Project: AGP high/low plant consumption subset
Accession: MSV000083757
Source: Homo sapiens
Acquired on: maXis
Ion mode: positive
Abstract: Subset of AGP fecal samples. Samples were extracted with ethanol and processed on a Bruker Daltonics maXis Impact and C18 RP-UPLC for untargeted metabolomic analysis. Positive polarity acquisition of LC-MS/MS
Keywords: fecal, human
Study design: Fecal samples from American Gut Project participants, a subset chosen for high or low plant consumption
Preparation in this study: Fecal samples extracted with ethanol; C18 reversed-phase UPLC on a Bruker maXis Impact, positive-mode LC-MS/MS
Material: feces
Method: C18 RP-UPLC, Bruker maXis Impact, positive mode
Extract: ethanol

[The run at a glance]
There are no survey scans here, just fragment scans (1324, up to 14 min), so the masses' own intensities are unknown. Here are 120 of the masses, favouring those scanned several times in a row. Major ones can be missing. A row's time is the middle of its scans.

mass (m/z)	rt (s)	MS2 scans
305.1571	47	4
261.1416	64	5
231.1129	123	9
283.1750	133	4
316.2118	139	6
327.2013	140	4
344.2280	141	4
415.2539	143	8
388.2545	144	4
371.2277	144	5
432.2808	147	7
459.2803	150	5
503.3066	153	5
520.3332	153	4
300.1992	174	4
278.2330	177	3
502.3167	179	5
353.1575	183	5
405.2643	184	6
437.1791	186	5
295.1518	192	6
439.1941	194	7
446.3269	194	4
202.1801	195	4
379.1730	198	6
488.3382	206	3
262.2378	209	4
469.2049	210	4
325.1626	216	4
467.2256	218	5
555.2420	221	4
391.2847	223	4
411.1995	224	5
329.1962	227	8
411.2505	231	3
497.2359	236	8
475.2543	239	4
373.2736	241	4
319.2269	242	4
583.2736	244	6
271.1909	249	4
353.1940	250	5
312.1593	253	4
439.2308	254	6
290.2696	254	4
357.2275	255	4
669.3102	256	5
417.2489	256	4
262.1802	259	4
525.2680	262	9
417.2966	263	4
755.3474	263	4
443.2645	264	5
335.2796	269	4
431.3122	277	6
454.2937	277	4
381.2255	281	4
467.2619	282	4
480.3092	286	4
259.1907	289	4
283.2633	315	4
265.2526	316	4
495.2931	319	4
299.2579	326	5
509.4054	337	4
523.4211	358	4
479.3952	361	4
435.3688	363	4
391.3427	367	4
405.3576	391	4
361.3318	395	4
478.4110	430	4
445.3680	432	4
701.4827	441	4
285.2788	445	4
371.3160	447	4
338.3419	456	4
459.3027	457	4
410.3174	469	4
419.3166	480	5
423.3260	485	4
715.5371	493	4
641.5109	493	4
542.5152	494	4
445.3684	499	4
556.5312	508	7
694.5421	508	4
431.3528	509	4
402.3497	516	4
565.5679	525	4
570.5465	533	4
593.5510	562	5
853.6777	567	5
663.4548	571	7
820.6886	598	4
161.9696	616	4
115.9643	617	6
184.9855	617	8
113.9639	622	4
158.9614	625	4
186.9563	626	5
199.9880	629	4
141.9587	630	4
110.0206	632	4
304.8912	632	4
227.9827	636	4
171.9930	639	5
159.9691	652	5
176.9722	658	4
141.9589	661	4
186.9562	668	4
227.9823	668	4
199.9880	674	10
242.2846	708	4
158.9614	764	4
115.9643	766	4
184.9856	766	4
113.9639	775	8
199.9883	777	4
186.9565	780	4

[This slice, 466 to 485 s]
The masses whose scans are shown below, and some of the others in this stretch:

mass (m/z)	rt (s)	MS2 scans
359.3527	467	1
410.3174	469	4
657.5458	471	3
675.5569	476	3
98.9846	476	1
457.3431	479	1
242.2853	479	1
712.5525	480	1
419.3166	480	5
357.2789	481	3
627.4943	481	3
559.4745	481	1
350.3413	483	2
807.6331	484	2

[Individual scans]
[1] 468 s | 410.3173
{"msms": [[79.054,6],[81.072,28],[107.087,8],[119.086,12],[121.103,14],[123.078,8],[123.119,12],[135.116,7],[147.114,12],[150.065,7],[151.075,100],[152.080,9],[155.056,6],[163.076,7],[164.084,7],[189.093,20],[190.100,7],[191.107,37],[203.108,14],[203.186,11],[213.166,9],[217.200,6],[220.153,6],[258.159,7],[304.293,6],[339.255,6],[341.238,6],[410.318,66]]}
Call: Small ions: 79.054 C6H7+.

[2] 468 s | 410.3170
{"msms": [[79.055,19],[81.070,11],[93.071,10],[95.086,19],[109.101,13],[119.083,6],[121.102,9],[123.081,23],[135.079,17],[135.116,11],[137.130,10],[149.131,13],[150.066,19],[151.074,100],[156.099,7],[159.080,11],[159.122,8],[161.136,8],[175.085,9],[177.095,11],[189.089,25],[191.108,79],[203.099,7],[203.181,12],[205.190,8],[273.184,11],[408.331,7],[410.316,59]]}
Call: Small ions: 123.081 C8H11O+, 121.102 C9H13+, 109.101 C8H13+, 95.086 C7H11+, 81.070 C6H9+, 79.055 C6H7+.

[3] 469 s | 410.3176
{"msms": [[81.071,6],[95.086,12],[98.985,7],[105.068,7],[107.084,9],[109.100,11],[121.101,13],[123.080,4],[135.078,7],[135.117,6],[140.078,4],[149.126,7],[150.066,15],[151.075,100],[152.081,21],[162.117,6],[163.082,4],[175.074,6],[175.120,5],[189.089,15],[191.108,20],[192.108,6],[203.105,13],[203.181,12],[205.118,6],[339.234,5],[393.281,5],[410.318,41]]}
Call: Small ions: 135.117 C10H15+, 121.101 C9H13+, 95.086 C7H11+.

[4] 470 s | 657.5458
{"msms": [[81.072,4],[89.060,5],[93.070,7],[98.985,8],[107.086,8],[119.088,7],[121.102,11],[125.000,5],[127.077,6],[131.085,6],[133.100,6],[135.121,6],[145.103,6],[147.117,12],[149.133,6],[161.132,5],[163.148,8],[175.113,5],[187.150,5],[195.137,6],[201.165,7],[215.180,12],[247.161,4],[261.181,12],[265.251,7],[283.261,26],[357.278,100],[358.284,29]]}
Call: Ion C42H73O5+, likely [M+H]+ of C42H72O5; structure open. Estimated probability 0.88. Class: Steroids and steroid derivatives. A better scan would help confirm this.
Chance of each structure for C42H72O5 [M+H]+: CCCCCCCCC=CCCCCCCCC(=O)OC1CCC2(C)C(CCC3C2CC(O)C2(C)C(C(C)CCC(=O)O)CCC32)C1: 0.26; CCCCCCCCC=CCCCCCCCC(=O)OC1CCC2(C)C(C1)CC(O)C1C2CCC2(C)C(C(C)CCC(=O)O)CCC12 (in silico): 0.05; none of these: 0.69
Fragment ions: 93.070 C7H9+; 107.086 C8H11+; 121.102 C9H13+; 131.085 C10H11+; 147.117 C11H15+; 149.133 C11H17+; 161.132 C12H17+; 163.148 C12H19+; 175.113 C12H15O+; 201.165 C15H21+; 215.180 C16H23+; 357.278 C24H37O2+

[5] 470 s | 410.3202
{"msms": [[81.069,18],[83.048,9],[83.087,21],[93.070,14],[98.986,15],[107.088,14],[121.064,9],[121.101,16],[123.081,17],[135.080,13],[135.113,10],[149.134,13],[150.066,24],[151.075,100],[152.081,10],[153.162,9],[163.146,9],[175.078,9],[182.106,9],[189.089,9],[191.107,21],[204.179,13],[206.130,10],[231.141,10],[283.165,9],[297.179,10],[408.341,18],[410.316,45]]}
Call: Small ions: 135.113 C5H15N2O2+, 135.080 C9H11O+, 121.101 C9H13+, 93.070 C7H9+.

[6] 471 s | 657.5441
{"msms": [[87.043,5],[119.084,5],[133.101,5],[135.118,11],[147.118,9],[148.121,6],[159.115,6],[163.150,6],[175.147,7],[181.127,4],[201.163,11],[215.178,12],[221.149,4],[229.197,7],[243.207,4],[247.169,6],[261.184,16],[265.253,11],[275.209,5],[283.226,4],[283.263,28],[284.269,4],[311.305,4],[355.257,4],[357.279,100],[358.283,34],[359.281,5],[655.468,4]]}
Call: Ion C42H73O5+, likely [M+H]+ of C42H72O5; structure open. Estimated probability 0.89. Class: Steroids and steroid derivatives.
Fragment ions: 133.101 C10H13+; 135.118 C10H15+; 147.118 C11H15+; 247.169 C16H23O2+; 261.184 C17H25O2+; 265.253 C18H33O+; 283.263 C18H35O2+; 357.279 C24H37O2+

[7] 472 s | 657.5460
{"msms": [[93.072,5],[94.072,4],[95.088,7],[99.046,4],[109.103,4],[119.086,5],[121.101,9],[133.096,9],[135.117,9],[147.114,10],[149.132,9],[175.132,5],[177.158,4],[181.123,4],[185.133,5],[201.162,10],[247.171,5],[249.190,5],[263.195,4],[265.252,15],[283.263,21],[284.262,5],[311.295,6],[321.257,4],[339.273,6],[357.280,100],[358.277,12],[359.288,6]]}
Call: Tentative composition C42H73O5+. Another ion of the same compound would help confirm this. Estimated probability 0.82.
Fragment ions: 119.086 C9H11+; 121.101 C9H13+; 135.117 C10H15+; 149.132 C11H17+; 181.123 C11H17O2+; 185.133 C14H17+; 283.263 C18H35O2+; 311.295 C20H39O2+; 357.280 C24H37O2+

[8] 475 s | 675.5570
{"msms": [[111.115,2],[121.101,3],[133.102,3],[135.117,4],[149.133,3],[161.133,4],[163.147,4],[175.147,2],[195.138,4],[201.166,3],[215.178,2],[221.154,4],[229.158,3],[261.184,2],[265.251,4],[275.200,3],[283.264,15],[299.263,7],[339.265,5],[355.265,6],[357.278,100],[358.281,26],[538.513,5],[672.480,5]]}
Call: Ion C42H75O6+, likely [M+H]+ of C42H74O6; structure open. Estimated probability 0.86. Class: Steroids and steroid derivatives.
Chance of each structure for C42H74O6 [M+H]+: CCCCCCC(O)CCCCCCCCCCC(=O)OC1CCC2(C)C(CCC3C2CC(O)C2(C)C(C(C)CCC(=O)O)CCC32)C1 (in silico): 0.08; CCCCCCC(O)CCCCCCCCCCC(=O)OC1CCC2(C)C(C1)CC(O)C1C2CCC2(C)C(C(C)CCC(=O)O)CCC12 (in silico): 0.06; none of these: 0.86
Fragment ions: 135.117 C10H15+; 283.264 C18H35O2+; 355.265 C24H35O2+; 357.278 C24H37O2+

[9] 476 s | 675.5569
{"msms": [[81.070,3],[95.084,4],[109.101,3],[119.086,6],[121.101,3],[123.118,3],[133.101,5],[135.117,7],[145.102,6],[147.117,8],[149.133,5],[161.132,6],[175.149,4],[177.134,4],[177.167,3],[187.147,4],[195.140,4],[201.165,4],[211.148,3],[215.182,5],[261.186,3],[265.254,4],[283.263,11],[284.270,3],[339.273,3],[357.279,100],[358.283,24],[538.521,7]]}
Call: Ion C42H75O6+, likely [M+H]+ of C42H74O6; structure open. Estimated probability 0.86. Class: Steroids and steroid derivatives.
Chance of each structure for C42H74O6 [M+H]+: CCCCCCC(O)CCCCCCCCCCC(=O)OC1CCC2(C)C(CCC3C2CC(O)C2(C)C(C(C)CCC(=O)O)CCC32)C1 (in silico): 0.08; CCCCCCC(O)CCCCCCCCCCC(=O)OC1CCC2(C)C(C1)CC(O)C1C2CCC2(C)C(C(C)CCC(=O)O)CCC12 (in silico): 0.06; none of these: 0.86
Fragment ions: 119.086 C9H11+; 133.101 C10H13+; 135.117 C10H15+; 145.102 C11H13+; 147.117 C11H15+; 149.133 C11H17+; 283.263 C18H35O2+; 357.279 C24H37O2+

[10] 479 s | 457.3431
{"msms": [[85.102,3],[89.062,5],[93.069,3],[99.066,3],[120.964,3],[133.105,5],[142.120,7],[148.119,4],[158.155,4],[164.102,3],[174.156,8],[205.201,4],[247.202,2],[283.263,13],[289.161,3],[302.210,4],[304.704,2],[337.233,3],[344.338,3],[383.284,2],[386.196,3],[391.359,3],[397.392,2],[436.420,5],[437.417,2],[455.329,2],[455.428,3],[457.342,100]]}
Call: Small ions: 158.155 C9H20NO+, 85.102 C6H13+.

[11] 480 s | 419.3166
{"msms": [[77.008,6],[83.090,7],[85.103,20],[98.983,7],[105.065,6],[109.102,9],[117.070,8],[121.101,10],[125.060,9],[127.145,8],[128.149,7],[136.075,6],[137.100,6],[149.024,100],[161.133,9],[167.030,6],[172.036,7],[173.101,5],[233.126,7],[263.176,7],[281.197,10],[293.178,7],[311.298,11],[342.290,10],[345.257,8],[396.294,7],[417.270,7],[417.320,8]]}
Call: Tentative composition C26H43O4+. Estimated probability 0.86. Class: Benzene and substituted derivatives.
Fragment ions: 109.102 C8H13+; 117.070 C9H9+; 121.101 C9H13+; 125.060 C7H9O2+; 149.024 C8H5O3+; 161.133 C12H17+

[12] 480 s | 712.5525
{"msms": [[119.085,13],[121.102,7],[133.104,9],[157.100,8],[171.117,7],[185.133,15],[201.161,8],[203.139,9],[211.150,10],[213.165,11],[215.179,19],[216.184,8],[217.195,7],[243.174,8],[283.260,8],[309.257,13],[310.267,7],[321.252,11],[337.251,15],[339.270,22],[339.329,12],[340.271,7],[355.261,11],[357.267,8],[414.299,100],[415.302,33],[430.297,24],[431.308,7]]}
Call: Tentative composition C44H74NO6+. Estimated probability 0.57.
Chance of each structure for C44H73NO6 [M+H]+: CCCCCC=CCC=CCCCCCCCC(=O)OC1CCC2(C)C(CCC3C2CC(O)C2(C)C(C(C)CCC(=O)NCC(=O)O)CCC32)C1: 0.14; none of these: 0.86
Fragment ions: 119.085 C9H11+; 121.102 C9H13+; 171.117 C13H15+; 185.133 C14H17+; 213.165 C16H21+; 215.179 C16H23+; 217.195 C16H25+; 309.257 C23H33+; 339.270 C24H35O+; 430.297 C26H40NO4+

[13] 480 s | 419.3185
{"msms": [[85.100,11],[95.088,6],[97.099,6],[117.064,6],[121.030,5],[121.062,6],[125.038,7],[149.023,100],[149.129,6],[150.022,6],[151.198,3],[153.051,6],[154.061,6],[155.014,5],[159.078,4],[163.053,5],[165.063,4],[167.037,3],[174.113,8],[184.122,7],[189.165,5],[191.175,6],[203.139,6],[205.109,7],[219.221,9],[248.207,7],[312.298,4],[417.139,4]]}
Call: Small ions: 174.113 C8H16NO3+, 154.061 C6H8N3O2+, 149.129 C6H17N2O2+.

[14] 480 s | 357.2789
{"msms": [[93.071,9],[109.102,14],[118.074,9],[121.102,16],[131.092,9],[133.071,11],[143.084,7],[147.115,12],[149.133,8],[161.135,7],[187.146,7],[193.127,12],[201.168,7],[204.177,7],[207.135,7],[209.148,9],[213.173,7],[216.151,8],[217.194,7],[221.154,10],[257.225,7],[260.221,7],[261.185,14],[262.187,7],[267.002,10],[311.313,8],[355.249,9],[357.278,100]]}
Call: Tentative composition C24H37O2+.

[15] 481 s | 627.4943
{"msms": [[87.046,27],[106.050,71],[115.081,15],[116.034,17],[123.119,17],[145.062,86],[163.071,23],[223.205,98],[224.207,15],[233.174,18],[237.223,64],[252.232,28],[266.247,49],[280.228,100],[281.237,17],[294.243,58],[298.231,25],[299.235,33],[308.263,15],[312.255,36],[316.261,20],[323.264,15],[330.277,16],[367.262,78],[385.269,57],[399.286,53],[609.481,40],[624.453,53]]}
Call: Tentative composition C35H67N2O7+.

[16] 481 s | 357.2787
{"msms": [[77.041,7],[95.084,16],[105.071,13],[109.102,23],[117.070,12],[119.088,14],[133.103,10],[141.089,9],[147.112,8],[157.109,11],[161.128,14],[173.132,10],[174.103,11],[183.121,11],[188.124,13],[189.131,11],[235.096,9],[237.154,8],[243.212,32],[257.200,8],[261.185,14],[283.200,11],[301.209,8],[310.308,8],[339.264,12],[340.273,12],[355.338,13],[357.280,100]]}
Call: The ion is C24H37O2+.

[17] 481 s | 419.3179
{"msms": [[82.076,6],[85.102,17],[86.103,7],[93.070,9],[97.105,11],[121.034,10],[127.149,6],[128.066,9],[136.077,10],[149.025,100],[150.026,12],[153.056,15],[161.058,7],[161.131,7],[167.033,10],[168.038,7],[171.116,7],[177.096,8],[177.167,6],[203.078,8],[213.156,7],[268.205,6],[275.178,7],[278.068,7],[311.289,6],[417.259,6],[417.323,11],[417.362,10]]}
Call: Small ions: 93.070 C7H9+.

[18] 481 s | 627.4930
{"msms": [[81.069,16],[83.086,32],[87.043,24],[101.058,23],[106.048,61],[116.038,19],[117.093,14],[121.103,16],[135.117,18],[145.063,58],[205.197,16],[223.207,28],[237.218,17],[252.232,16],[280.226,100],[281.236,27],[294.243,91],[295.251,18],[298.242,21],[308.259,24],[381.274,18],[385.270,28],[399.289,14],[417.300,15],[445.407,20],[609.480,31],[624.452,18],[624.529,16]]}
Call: The ion is C35H67N2O7+. A better scan would help confirm this.

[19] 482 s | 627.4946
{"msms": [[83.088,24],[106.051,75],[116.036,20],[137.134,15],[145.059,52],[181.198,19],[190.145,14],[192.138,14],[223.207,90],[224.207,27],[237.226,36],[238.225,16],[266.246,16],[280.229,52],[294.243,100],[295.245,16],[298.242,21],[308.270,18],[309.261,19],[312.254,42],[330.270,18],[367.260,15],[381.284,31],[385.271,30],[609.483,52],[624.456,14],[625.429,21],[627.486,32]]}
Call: Ion C35H67N2O7+, likely [M+H]+ of C35H66N2O7; structure open.

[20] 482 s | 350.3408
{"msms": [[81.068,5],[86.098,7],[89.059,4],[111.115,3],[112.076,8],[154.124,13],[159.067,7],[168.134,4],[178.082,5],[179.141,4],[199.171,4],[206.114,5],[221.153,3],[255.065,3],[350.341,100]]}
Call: Small ions: 112.076 C6H10NO+, 89.059 C4H9O2+.

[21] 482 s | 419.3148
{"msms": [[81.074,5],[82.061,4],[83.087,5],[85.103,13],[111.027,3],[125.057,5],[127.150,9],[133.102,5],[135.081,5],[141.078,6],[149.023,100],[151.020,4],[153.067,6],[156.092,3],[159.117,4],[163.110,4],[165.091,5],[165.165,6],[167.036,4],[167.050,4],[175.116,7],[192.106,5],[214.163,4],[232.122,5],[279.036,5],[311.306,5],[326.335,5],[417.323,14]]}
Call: Tentative composition C26H43O4+. Estimated probability 0.86. Class: Benzene and substituted derivatives.
Chance of each structure for C26H42O4 [M+H]+: Diisononyl phthalate, CC(C)CCCCCCOC(=O)c1ccccc1C(=O)OCCCCCCC(C)C: 0.26; none of these: 0.74
Fragment ions: 133.102 C10H13+; 135.081 C9H11O+; 149.023 C8H5O3+; 165.091 C10H13O2+; 167.050 C12H7O+

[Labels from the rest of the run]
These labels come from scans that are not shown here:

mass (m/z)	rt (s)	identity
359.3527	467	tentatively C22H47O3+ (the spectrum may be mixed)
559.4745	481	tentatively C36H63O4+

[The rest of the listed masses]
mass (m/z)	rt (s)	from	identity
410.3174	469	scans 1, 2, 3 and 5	not assigned
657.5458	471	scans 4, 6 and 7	probably C42H72O5 [M+H]+
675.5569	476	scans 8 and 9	probably C42H74O6 [M+H]+
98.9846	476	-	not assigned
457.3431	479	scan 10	not assigned
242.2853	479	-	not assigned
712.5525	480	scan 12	tentatively C44H74NO6+
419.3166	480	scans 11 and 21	tentatively C26H43O4+
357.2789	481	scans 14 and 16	tentatively C24H37O2+
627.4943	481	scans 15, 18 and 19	probably C35H66N2O7 [M+H]+
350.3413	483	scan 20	not assigned
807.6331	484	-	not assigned